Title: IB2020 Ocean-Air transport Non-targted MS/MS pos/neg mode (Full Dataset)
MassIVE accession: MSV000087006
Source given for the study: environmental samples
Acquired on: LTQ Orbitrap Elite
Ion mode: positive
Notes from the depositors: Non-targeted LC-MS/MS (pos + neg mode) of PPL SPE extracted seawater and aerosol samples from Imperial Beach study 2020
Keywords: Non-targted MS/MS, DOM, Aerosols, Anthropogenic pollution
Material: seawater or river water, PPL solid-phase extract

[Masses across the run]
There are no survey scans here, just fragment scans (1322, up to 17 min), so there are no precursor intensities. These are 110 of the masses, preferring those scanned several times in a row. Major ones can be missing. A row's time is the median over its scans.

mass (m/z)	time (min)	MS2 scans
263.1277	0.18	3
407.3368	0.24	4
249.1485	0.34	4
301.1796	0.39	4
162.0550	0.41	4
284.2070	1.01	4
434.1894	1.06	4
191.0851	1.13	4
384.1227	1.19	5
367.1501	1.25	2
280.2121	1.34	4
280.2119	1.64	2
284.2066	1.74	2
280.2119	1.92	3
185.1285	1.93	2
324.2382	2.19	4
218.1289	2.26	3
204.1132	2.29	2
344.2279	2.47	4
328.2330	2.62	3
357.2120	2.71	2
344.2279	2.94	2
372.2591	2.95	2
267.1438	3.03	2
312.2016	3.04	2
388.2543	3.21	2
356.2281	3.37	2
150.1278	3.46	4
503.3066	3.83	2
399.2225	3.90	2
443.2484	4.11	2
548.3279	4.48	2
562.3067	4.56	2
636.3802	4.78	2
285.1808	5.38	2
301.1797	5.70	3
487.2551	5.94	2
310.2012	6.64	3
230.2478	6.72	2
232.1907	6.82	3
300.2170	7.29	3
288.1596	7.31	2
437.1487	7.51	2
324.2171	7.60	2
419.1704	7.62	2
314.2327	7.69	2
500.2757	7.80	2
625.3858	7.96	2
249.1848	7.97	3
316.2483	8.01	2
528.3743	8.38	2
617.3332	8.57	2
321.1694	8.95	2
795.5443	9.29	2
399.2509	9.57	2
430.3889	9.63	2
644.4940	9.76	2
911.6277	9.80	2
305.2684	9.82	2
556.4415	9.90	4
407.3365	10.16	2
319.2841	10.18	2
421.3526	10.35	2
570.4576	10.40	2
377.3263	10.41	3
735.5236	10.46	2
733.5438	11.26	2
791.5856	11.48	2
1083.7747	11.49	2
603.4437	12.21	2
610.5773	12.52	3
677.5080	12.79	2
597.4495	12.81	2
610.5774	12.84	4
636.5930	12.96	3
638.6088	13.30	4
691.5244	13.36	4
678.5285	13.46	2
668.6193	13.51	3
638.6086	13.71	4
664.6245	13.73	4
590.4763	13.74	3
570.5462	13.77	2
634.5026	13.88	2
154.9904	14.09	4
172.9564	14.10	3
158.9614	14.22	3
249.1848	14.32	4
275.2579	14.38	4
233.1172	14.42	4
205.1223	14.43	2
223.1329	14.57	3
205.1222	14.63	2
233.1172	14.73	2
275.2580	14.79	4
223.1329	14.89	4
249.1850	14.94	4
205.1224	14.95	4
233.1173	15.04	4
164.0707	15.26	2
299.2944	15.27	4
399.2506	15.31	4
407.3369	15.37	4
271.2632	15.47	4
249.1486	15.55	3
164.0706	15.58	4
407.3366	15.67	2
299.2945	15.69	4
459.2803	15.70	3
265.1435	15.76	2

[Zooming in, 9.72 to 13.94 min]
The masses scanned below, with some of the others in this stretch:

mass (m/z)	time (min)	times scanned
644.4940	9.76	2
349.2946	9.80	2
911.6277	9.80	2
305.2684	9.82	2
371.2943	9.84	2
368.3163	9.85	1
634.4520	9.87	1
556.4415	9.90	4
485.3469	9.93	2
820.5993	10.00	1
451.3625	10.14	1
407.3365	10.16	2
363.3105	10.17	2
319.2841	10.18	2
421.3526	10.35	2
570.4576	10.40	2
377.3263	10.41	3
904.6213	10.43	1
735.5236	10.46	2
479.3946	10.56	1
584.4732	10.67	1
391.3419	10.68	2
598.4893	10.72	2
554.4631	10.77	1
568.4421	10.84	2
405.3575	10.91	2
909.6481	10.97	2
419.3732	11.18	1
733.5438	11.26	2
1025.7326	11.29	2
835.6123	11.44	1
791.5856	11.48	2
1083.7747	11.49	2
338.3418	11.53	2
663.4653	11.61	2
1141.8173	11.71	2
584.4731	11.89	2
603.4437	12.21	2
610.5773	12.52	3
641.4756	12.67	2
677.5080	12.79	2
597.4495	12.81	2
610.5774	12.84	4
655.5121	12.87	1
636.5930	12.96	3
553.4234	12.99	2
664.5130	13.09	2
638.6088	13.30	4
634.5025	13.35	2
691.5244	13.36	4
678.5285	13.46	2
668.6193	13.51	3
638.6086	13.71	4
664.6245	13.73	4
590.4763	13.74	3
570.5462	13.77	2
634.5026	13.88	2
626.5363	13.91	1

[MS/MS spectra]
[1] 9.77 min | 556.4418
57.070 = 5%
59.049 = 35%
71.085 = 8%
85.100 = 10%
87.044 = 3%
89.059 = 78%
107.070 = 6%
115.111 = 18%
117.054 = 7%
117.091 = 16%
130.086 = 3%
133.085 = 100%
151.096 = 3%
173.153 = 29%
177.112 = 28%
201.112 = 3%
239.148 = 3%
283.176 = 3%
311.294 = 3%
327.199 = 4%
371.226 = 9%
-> C28H62NO9+; most likely C28H58O9 as [M+NH4]+. No structure assigned. Class: Organooxygen compounds.
Peak formulas, by exact mass: 371.226 C16H35O9+ | 177.112 C8H17O4+ | 173.153 C10H21O2+ | 133.085 C6H13O3+ | 117.091 C6H13O2+ | 117.054 C5H9O3+ | 115.111 C7H15O+ | 107.070 C4H11O3+ | 89.059 C4H9O2+ | 85.100 C6H13+ | 71.085 C5H11+ | 59.049 C3H7O+ | 57.070 C4H9+

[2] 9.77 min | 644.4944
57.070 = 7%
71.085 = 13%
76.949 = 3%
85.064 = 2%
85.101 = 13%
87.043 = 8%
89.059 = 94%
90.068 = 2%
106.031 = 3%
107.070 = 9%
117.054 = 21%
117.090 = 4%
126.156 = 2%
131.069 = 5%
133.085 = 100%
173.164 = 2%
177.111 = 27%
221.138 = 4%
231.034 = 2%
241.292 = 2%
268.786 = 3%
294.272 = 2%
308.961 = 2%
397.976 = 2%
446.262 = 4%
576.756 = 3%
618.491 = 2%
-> C32H70NO11+; most likely C32H66O11 as [M+NH4]+. No structure assigned. Class: Organooxygen compounds.
Peak formulas, by exact mass: 221.138 C10H21O5+ | 177.111 C8H17O4+ | 133.085 C6H13O3+ | 131.069 C6H11O3+ | 117.090 C6H13O2+ | 117.054 C5H9O3+ | 107.070 C4H11O3+ | 89.059 C4H9O2+ | 87.043 C4H7O2+ | 85.101 C6H13+ | 71.085 C5H11+ | 57.070 C4H9+
Ranked candidates for C32H66O11 [M+NH4]+: CCCCCCCCCCCCOCCOCCOCCOCCOCCOCCOCCOCCOCCOCCO, p=0.37 | CC(C)CC(C)CC(CC(C)C)OCCOCCOCCOCCOCCOCCOCCOCCOCCOCCO, p=0.06 | CCCCCCCCCCC(C)OCCOCCOCCOCCOCCOCCOCCOCCOCCOCCO (in silico), p=0.04 | not listed, p=0.53

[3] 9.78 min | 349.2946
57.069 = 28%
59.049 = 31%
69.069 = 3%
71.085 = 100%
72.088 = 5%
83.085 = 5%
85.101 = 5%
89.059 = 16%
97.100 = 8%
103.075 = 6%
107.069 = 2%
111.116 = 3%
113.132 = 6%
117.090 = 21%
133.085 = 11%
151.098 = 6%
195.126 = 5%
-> C19H41O5+; most likely C19H40O5 as [M+H]+. No structure assigned. Class: Organooxygen compounds.
Peak formulas, by exact mass: 117.090 C6H13O2+ | 113.132 C8H17+ | 103.075 C5H11O2+ | 97.100 C7H13+ | 85.101 C6H13+ | 83.085 C6H11+ | 71.085 C5H11+ | 59.049 C3H7O+ | 57.069 C4H9+

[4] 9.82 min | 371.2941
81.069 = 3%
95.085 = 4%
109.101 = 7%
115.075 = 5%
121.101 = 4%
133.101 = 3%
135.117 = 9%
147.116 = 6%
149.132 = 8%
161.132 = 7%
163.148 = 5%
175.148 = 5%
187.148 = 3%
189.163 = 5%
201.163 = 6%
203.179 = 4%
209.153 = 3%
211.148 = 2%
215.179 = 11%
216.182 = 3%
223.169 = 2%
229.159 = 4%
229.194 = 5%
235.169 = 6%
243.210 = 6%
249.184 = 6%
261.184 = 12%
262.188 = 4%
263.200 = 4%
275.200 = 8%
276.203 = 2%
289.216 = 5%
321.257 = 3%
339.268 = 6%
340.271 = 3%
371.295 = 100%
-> The ion is C25H39O2+. Class: Steroids and steroid derivatives.
Peak formulas, by exact mass: 371.295 precursor | 339.268 C24H35O+ (loss of CH4O) | 321.257 C24H33+ | 289.216 C19H29O2+ (loss of C6H10) | 275.200 C18H27O2+ (loss of C7H12) | 263.200 C17H27O2+ | 261.184 C17H25O2+ | 249.184 C16H25O2+ | 243.210 C18H27+ | 235.169 C15H23O2+ | 229.194 C17H25+ | 223.169 C14H23O2+ | 215.179 C16H23+ | 211.148 C16H19+ | 209.153 C13H21O2+ | 203.179 C15H23+ | 201.163 C15H21+ | 189.163 C14H21+ | 187.148 C14H19+ | 175.148 C13H19+ | 163.148 C12H19+ | 161.132 C12H17+ | 149.132 C11H17+ | 147.116 C11H15+ | 135.117 C10H15+ | 133.101 C10H13+ | 121.101 C9H13+ | 115.075 C6H11O2+ | 109.101 C8H13+ | 95.085 C7H11+ | 81.069 C6H9+

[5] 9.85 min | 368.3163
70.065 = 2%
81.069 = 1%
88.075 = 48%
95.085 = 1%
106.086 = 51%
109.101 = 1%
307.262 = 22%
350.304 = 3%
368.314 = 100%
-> Lipid FA 18:2 amide of diethanolamine (C22H41NO3, [M+H]+); chains and positions are not fixed.
Peak formulas, by exact mass: 368.314 precursor | 350.304 C22H40NO2+ (loss of H2O) | 307.262 C20H35O2+ (loss of C2H7NO) | 106.086 C4H12NO2+ | 88.075 C4H10NO+ | 70.065 C4H8N+

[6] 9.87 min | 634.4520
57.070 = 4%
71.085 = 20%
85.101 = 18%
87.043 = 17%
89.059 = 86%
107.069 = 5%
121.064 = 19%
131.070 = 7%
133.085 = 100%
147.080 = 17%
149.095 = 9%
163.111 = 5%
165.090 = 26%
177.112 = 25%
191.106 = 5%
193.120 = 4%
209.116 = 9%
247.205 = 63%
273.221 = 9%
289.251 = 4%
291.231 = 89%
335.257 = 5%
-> C33H60O10, seen as [M+NH4]+. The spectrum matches Nonoxynol-9, CCCCCCCCCc1ccc(OCCOCCOCCOCCOCCOCCOCCOCCOCCO)cc1 (MSI level 2). Class: Phenol ethers.
Peak formulas, by exact mass: 335.257 C21H35O3+ from *CCOCCOCCOc1ccc(CCCCCCCCC)cc1 | 291.231 C19H31O2+ from *CCOCCOc1ccc(CCCCCCCCC)cc1 | 273.221 C19H29O+ | 247.205 C17H27O+ from *CCOc1ccc(CCCCCCCCC)cc1 | 209.116 C12H17O3+ | 193.120 C12H17O2+ | 191.106 C12H15O2+ | 177.112 C8H17O4+ from *CCOCCOCCOCCO | 165.090 C10H13O2+ | 163.111 C11H15O+ | 149.095 C10H13O+ | 147.080 C10H11O+ | 133.085 C6H13O3+ from *CCOCCOCCO | 131.070 C6H11O3+ | 121.064 C8H9O+ | 107.069 C4H11O3+ from *OCCOCCO | 89.059 C4H9O2+ from *CCOCCO | 87.043 C4H7O2+ | 85.101 C6H13+ from *CCCCCC | 71.085 C5H11+ from *CCCCC | 57.070 C4H9+ from *CCCC

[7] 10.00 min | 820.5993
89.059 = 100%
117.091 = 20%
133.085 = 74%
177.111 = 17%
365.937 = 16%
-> [M+NH4]+ of C40H82O15; a weak lead is CCCCCCCCCCCCOCCOCCOCCOCCOCCOCCOCCOCCOCCOCCOCCOCCOCCOCCO or something close to it.
Peak formulas, by exact mass: 177.111 C8H17O4+ | 133.085 C6H13O3+ | 117.091 C6H13O2+ | 89.059 C4H9O2+
Ranked candidates for C40H82O15 [M+NH4]+: CCCCCCCCCCCCOCCOCCOCCOCCOCCOCCOCCOCCOCCOCCOCCOCCOCCOCCO, p=0.28 | not listed, p=0.72

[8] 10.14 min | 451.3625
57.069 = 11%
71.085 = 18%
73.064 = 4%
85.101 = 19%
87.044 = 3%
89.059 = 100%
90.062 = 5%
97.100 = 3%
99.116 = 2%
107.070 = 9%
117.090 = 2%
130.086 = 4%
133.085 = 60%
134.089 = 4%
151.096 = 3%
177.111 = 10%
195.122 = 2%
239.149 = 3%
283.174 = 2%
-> The ion is C24H51O7+.
Peak formulas, by exact mass: 107.070 C4H11O3+ | 85.101 C6H13+ | 73.064 C4H9O+ | 71.085 C5H11+ | 57.069 C4H9+

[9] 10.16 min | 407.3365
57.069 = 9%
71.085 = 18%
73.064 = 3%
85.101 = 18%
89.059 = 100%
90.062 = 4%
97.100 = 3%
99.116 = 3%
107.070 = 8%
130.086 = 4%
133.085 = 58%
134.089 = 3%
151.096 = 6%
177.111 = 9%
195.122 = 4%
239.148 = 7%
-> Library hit: Laureth-5; C22H46O6; [M+H]+; CCCCCCCCCCCCOCCOCCOCCOCCOCCO. Branching and double-bond position are not determined by this spectrum. Belongs to Organooxygen compounds.
Peak formulas, by exact mass: 239.148 C10H23O6+ | 195.122 C8H19O5+ | 151.096 C6H15O4+ | 99.116 C7H15+ | 97.100 C7H13+ | 85.101 C6H13+ | 73.064 C4H9O+ | 71.085 C5H11+ | 57.069 C4H9+

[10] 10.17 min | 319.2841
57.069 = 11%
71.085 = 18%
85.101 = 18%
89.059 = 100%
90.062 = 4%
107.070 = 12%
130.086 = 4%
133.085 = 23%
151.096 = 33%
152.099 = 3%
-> Neutral formula C18H38O4 ([M+H]+); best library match Triethylene Glycol Monododecyl Ether, SMILES CCCCCCCCCCCCOCCOCCOCCO. The spectrum does not place double bonds or branches.
Peak formulas, by exact mass: 151.096 C6H15O4+ | 107.070 C4H11O3+ | 85.101 C6H13+ | 71.085 C5H11+ | 57.069 C4H9+

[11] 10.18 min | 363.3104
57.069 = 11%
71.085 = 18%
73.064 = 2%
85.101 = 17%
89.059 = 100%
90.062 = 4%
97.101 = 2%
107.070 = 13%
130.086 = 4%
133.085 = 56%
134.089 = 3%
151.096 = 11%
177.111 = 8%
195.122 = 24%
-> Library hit: 3,6,9,12-Tetraoxatetracosan-1-ol; C20H42O5; [M+H]+; CCCCCCCCCCCCOCCOCCOCCOCCO. Chain isomers are possible.
Peak formulas, by exact mass: 195.122 C8H19O5+ | 151.096 C6H15O4+ | 107.070 C4H11O3+ | 97.101 C7H13+ | 85.101 C6H13+ | 73.064 C4H9O+ | 71.085 C5H11+ | 57.069 C4H9+

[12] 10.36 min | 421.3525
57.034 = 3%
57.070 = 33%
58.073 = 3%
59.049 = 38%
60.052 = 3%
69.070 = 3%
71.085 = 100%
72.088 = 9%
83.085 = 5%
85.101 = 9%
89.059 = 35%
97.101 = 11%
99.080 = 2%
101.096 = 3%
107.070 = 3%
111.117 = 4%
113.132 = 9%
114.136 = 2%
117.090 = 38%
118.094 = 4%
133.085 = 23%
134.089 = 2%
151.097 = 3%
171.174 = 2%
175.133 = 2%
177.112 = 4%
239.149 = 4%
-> Level 3: related to the [M+H]+ ion of Laureth-5, CCCCCCCCCCCCOCCOCCOCCOCCOCCO, with +CH2 (+14.0157 Da). Formula C23H48O6, [M+H]+. The scaffold is a hypothesis.
Peak formulas, by exact mass: 239.149 C10H23O6+ | 117.090 C6H13O2+ | 113.132 C8H17+ | 111.117 C8H15+ | 97.101 C7H13+ | 85.101 C6H13+ | 83.085 C6H11+ | 71.085 C5H11+ | 69.070 C5H9+ | 59.049 C3H7O+ | 57.070 C4H9+

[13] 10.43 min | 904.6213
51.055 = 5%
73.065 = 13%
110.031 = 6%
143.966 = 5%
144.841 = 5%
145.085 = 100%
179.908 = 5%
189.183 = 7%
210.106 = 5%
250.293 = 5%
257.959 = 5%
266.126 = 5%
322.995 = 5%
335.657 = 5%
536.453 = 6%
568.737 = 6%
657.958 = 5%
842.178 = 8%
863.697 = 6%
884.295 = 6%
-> Fragments with one fitting formula: 145.085 C7H13O3+, 73.065 C4H9O+.

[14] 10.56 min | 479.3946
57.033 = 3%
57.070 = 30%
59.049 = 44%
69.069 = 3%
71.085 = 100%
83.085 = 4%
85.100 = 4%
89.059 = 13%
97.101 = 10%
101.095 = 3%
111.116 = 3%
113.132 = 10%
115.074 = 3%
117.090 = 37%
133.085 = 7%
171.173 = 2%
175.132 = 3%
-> The ion is C26H55O7+. Class: Organooxygen compounds.
Peak formulas, by exact mass: 117.090 C6H13O2+ | 113.132 C8H17+ | 97.101 C7H13+ | 85.100 C6H13+ | 83.085 C6H11+ | 71.085 C5H11+ | 59.049 C3H7O+ | 57.070 C4H9+

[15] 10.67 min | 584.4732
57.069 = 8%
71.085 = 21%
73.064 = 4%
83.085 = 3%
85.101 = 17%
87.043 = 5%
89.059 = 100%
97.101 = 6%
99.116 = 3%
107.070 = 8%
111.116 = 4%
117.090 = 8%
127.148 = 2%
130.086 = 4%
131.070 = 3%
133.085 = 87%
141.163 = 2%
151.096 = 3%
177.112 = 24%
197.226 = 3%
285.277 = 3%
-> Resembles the [M+NH4]+ spectrum of Polidocanol (CCCCCCCCCCCCOCCOCCOCCOCCOCCOCCOCCOCCOCCO, m/z 600.4681); the precursor differs by -O. That gives C30H62O9 ([M+NH4]+). Probably one oxygen fewer (a deoxy form); the site is not known. The link is tentative.
Peak formulas, by exact mass: 285.277 C18H37O2+ | 197.226 C14H29+ | 177.112 C8H17O4+ | 133.085 C6H13O3+ | 131.070 C6H11O3+ | 127.148 C9H19+ | 117.090 C6H13O2+ | 111.116 C8H15+ | 107.070 C4H11O3+ | 99.116 C7H15+ | 97.101 C7H13+ | 89.059 C4H9O2+ | 87.043 C4H7O2+ | 85.101 C6H13+ | 83.085 C6H11+ | 73.064 C4H9O+ | 71.085 C5H11+ | 57.069 C4H9+

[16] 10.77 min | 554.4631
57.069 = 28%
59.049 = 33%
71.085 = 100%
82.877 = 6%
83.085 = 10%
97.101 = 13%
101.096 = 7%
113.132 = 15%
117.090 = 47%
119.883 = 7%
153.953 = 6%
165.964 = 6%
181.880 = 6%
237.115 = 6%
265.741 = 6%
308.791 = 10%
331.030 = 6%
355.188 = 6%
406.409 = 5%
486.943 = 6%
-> C29H64NO8+; most likely C29H60O8 as [M+NH4]+. No structure assigned. Class: Organooxygen compounds.
Peak formulas, by exact mass: 117.090 C6H13O2+ | 113.132 C8H17+ | 101.096 C6H13O+ | 97.101 C7H13+ | 83.085 C6H11+ | 71.085 C5H11+ | 59.049 C3H7O+ | 57.069 C4H9+
Ranked candidates for C29H60O8 [M+NH4]+: CCCCCCCCOCC(C)OCC(C)OCC(C)OCC(C)OCC(C)OCC(C)OCC(C)O (in silico), p=0.14 | CCCCC(CC)COCC(C)OCC(C)OCC(C)OCC(C)OCC(C)OCC(C)OCC(C)O (in silico), p=0.06 | not listed, p=0.80

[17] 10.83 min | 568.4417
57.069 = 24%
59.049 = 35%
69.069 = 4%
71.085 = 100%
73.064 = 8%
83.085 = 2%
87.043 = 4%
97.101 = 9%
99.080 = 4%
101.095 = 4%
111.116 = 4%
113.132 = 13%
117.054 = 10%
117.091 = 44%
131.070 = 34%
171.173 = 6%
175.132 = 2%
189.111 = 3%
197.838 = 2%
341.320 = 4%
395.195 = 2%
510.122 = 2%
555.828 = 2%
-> C29H62NO9+; most likely C29H58O9 as [M+NH4]+. No structure assigned. Class: Organooxygen compounds.
Peak formulas, by exact mass: 171.173 C11H23O+ | 131.070 C6H11O3+ | 117.091 C6H13O2+ | 117.054 C5H9O3+ | 113.132 C8H17+ | 111.116 C8H15+ | 101.095 C6H13O+ | 99.080 C6H11O+ | 97.101 C7H13+ | 73.064 C4H9O+ | 71.085 C5H11+ | 69.069 C5H9+ | 59.049 C3H7O+ | 57.069 C4H9+

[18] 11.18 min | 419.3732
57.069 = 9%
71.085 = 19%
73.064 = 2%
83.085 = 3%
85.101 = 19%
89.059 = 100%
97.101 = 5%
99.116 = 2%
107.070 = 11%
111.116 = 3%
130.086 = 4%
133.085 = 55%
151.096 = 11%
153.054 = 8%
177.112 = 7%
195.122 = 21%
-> C24H51O5+; most likely C24H50O5 as [M+H]+. No structure assigned. Class: Organooxygen compounds.
Peak formulas, by exact mass: 195.122 C8H19O5+ | 151.096 C6H15O4+ | 107.070 C4H11O3+ | 97.101 C7H13+ | 85.101 C6H13+ | 71.085 C5H11+ | 57.069 C4H9+
Ranked candidates for C24H50O5 [M+H]+: 2-[2-[2-(2-hexadecoxyethoxy)ethoxy]ethoxy]ethanol, CCCCCCCCCCCCCCCCOCCOCCOCCOCCO, p=0.49 | not listed, p=0.51

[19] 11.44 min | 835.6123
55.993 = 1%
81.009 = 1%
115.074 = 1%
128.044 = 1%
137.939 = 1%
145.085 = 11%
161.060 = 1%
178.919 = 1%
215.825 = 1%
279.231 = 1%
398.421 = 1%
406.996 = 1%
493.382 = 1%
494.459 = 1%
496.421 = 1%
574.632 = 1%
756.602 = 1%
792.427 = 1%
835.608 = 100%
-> Fragments with one fitting formula: 145.085 C7H13O3+, 115.074 C6H11O2+.

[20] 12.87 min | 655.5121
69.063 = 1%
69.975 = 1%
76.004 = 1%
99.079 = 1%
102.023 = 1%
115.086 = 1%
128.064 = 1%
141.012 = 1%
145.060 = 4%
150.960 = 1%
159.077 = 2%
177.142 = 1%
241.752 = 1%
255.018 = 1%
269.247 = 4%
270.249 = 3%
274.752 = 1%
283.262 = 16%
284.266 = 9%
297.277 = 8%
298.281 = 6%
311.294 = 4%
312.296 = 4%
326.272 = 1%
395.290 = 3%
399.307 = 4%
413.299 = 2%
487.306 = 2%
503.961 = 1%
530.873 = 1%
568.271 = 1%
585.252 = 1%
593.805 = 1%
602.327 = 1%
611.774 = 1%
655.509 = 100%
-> Fragments with one fitting formula: 145.060 C5H9N2O3+, 115.086 C5H11N2O+.

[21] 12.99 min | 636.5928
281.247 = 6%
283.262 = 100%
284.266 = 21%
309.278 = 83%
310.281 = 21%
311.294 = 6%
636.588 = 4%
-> C40H78NO4+; most likely C40H78NO4 as [M]+. No structure assigned.
Peak formulas, by exact mass: 636.588 precursor | 311.294 C20H39O2+ | 309.278 C20H37O2+ | 283.262 C18H35O2+ | 281.247 C18H33O2+
Ranked candidates for C40H78NO4 [M]+: CCCCCCCCC=CCCCCCCCC(=O)OCC[N+](C)(C)CCOC(=O)CCCCCCCCCCCCCCC (in silico), p=0.21 | not listed, p=0.79

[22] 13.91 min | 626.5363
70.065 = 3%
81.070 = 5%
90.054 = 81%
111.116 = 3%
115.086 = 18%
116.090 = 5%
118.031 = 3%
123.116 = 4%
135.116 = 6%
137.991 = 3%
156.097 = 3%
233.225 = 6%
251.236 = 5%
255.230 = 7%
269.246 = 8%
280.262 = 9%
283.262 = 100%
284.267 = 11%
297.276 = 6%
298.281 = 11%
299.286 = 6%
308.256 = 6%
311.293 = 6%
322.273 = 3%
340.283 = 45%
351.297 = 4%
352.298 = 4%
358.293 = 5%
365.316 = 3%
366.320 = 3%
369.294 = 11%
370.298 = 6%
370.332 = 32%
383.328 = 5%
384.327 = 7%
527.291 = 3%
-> Best ion formula, uncertain: C37H72NO6+.
Peak formulas, by exact mass: 358.293 C20H40NO4+ | 340.283 C20H38NO3+ | 311.293 C20H39O2+ | 308.256 C19H34NO2+ | 283.262 C18H35O2+ | 280.262 C18H34NO+ | 269.246 C17H33O2+ | 255.230 C16H31O2+ | 251.236 C17H31O+ | 233.225 C17H29+ | 135.116 C10H15+ | 123.116 C9H15+ | 81.070 C6H9+

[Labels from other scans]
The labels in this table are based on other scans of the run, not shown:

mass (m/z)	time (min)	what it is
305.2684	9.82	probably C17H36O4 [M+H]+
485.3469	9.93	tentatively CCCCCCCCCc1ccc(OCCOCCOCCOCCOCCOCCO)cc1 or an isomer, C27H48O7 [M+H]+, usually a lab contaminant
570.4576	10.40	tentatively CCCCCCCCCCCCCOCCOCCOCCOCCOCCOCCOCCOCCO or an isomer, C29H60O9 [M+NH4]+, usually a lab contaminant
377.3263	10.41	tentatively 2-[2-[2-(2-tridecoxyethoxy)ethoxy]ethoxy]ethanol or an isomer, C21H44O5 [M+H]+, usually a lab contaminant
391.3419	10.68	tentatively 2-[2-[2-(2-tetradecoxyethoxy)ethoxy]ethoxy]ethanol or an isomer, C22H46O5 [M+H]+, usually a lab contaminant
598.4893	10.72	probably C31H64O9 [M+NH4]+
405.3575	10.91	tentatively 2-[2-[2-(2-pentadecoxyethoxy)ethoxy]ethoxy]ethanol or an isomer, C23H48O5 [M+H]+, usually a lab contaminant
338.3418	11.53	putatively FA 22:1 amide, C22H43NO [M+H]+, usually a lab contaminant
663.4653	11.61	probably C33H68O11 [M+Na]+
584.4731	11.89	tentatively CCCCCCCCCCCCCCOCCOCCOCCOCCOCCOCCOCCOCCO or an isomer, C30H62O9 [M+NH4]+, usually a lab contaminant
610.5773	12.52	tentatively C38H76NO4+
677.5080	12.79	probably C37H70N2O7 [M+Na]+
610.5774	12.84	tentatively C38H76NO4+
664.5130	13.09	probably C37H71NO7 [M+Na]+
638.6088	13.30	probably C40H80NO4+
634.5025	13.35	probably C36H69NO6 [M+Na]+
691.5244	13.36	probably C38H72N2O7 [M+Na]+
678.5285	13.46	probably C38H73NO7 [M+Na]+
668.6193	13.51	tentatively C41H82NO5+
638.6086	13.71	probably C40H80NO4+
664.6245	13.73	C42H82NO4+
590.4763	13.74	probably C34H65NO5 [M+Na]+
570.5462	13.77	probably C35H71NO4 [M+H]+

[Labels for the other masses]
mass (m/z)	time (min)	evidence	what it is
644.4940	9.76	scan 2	probably C32H66O11 [M+NH4]+
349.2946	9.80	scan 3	probably C19H40O5 [M+H]+
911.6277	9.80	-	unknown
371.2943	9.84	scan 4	C25H39O2+
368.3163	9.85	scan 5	FA 18:2 amide of diethanolamine, C22H41NO3 [M+H]+, usually a lab contaminant
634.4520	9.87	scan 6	putatively Nonoxynol-9, C33H60O10 [M+NH4]+, usually a lab contaminant
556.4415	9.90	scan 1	probably C28H58O9 [M+NH4]+
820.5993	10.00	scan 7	tentatively CCCCCCCCCCCCOCCOCCOCCOCCOCCOCCOCCOCCOCCOCCOCCOCCOCCOCCO or an isomer, C40H82O15 [M+NH4]+, usually a lab contaminant
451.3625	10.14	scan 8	C24H51O7+
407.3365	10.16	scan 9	putatively Laureth-5 or an isomer, C22H46O6 [M+H]+, usually a lab contaminant
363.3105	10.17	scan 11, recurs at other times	putatively 3,6,9,12-Tetraoxatetracosan-1-ol or an isomer, C20H42O5 [M+H]+, usually a lab contaminant (perhaps background, or a peak's tail)
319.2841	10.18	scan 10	putatively Triethylene Glycol Monododecyl Ether or an isomer, C18H38O4 [M+H]+, usually a lab contaminant
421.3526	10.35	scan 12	probably C23H48O6 [M+H]+
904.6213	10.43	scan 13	unknown
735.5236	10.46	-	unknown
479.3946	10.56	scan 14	C26H55O7+, in a PEG-type series, so probably a contaminant
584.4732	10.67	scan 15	probably C30H62O9 [M+NH4]+
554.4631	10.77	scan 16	probably C29H60O8 [M+NH4]+
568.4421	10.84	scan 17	probably C29H58O9 [M+NH4]+
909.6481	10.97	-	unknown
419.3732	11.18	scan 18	probably C24H50O5 [M+H]+
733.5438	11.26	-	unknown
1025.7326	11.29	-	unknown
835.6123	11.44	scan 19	unknown
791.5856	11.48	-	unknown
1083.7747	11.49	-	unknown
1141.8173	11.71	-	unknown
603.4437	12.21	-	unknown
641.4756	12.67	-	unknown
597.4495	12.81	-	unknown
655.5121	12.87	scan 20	unknown
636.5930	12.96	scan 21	probably C40H78NO4 [M]+
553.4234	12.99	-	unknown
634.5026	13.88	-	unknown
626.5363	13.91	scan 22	tentatively C37H72NO6+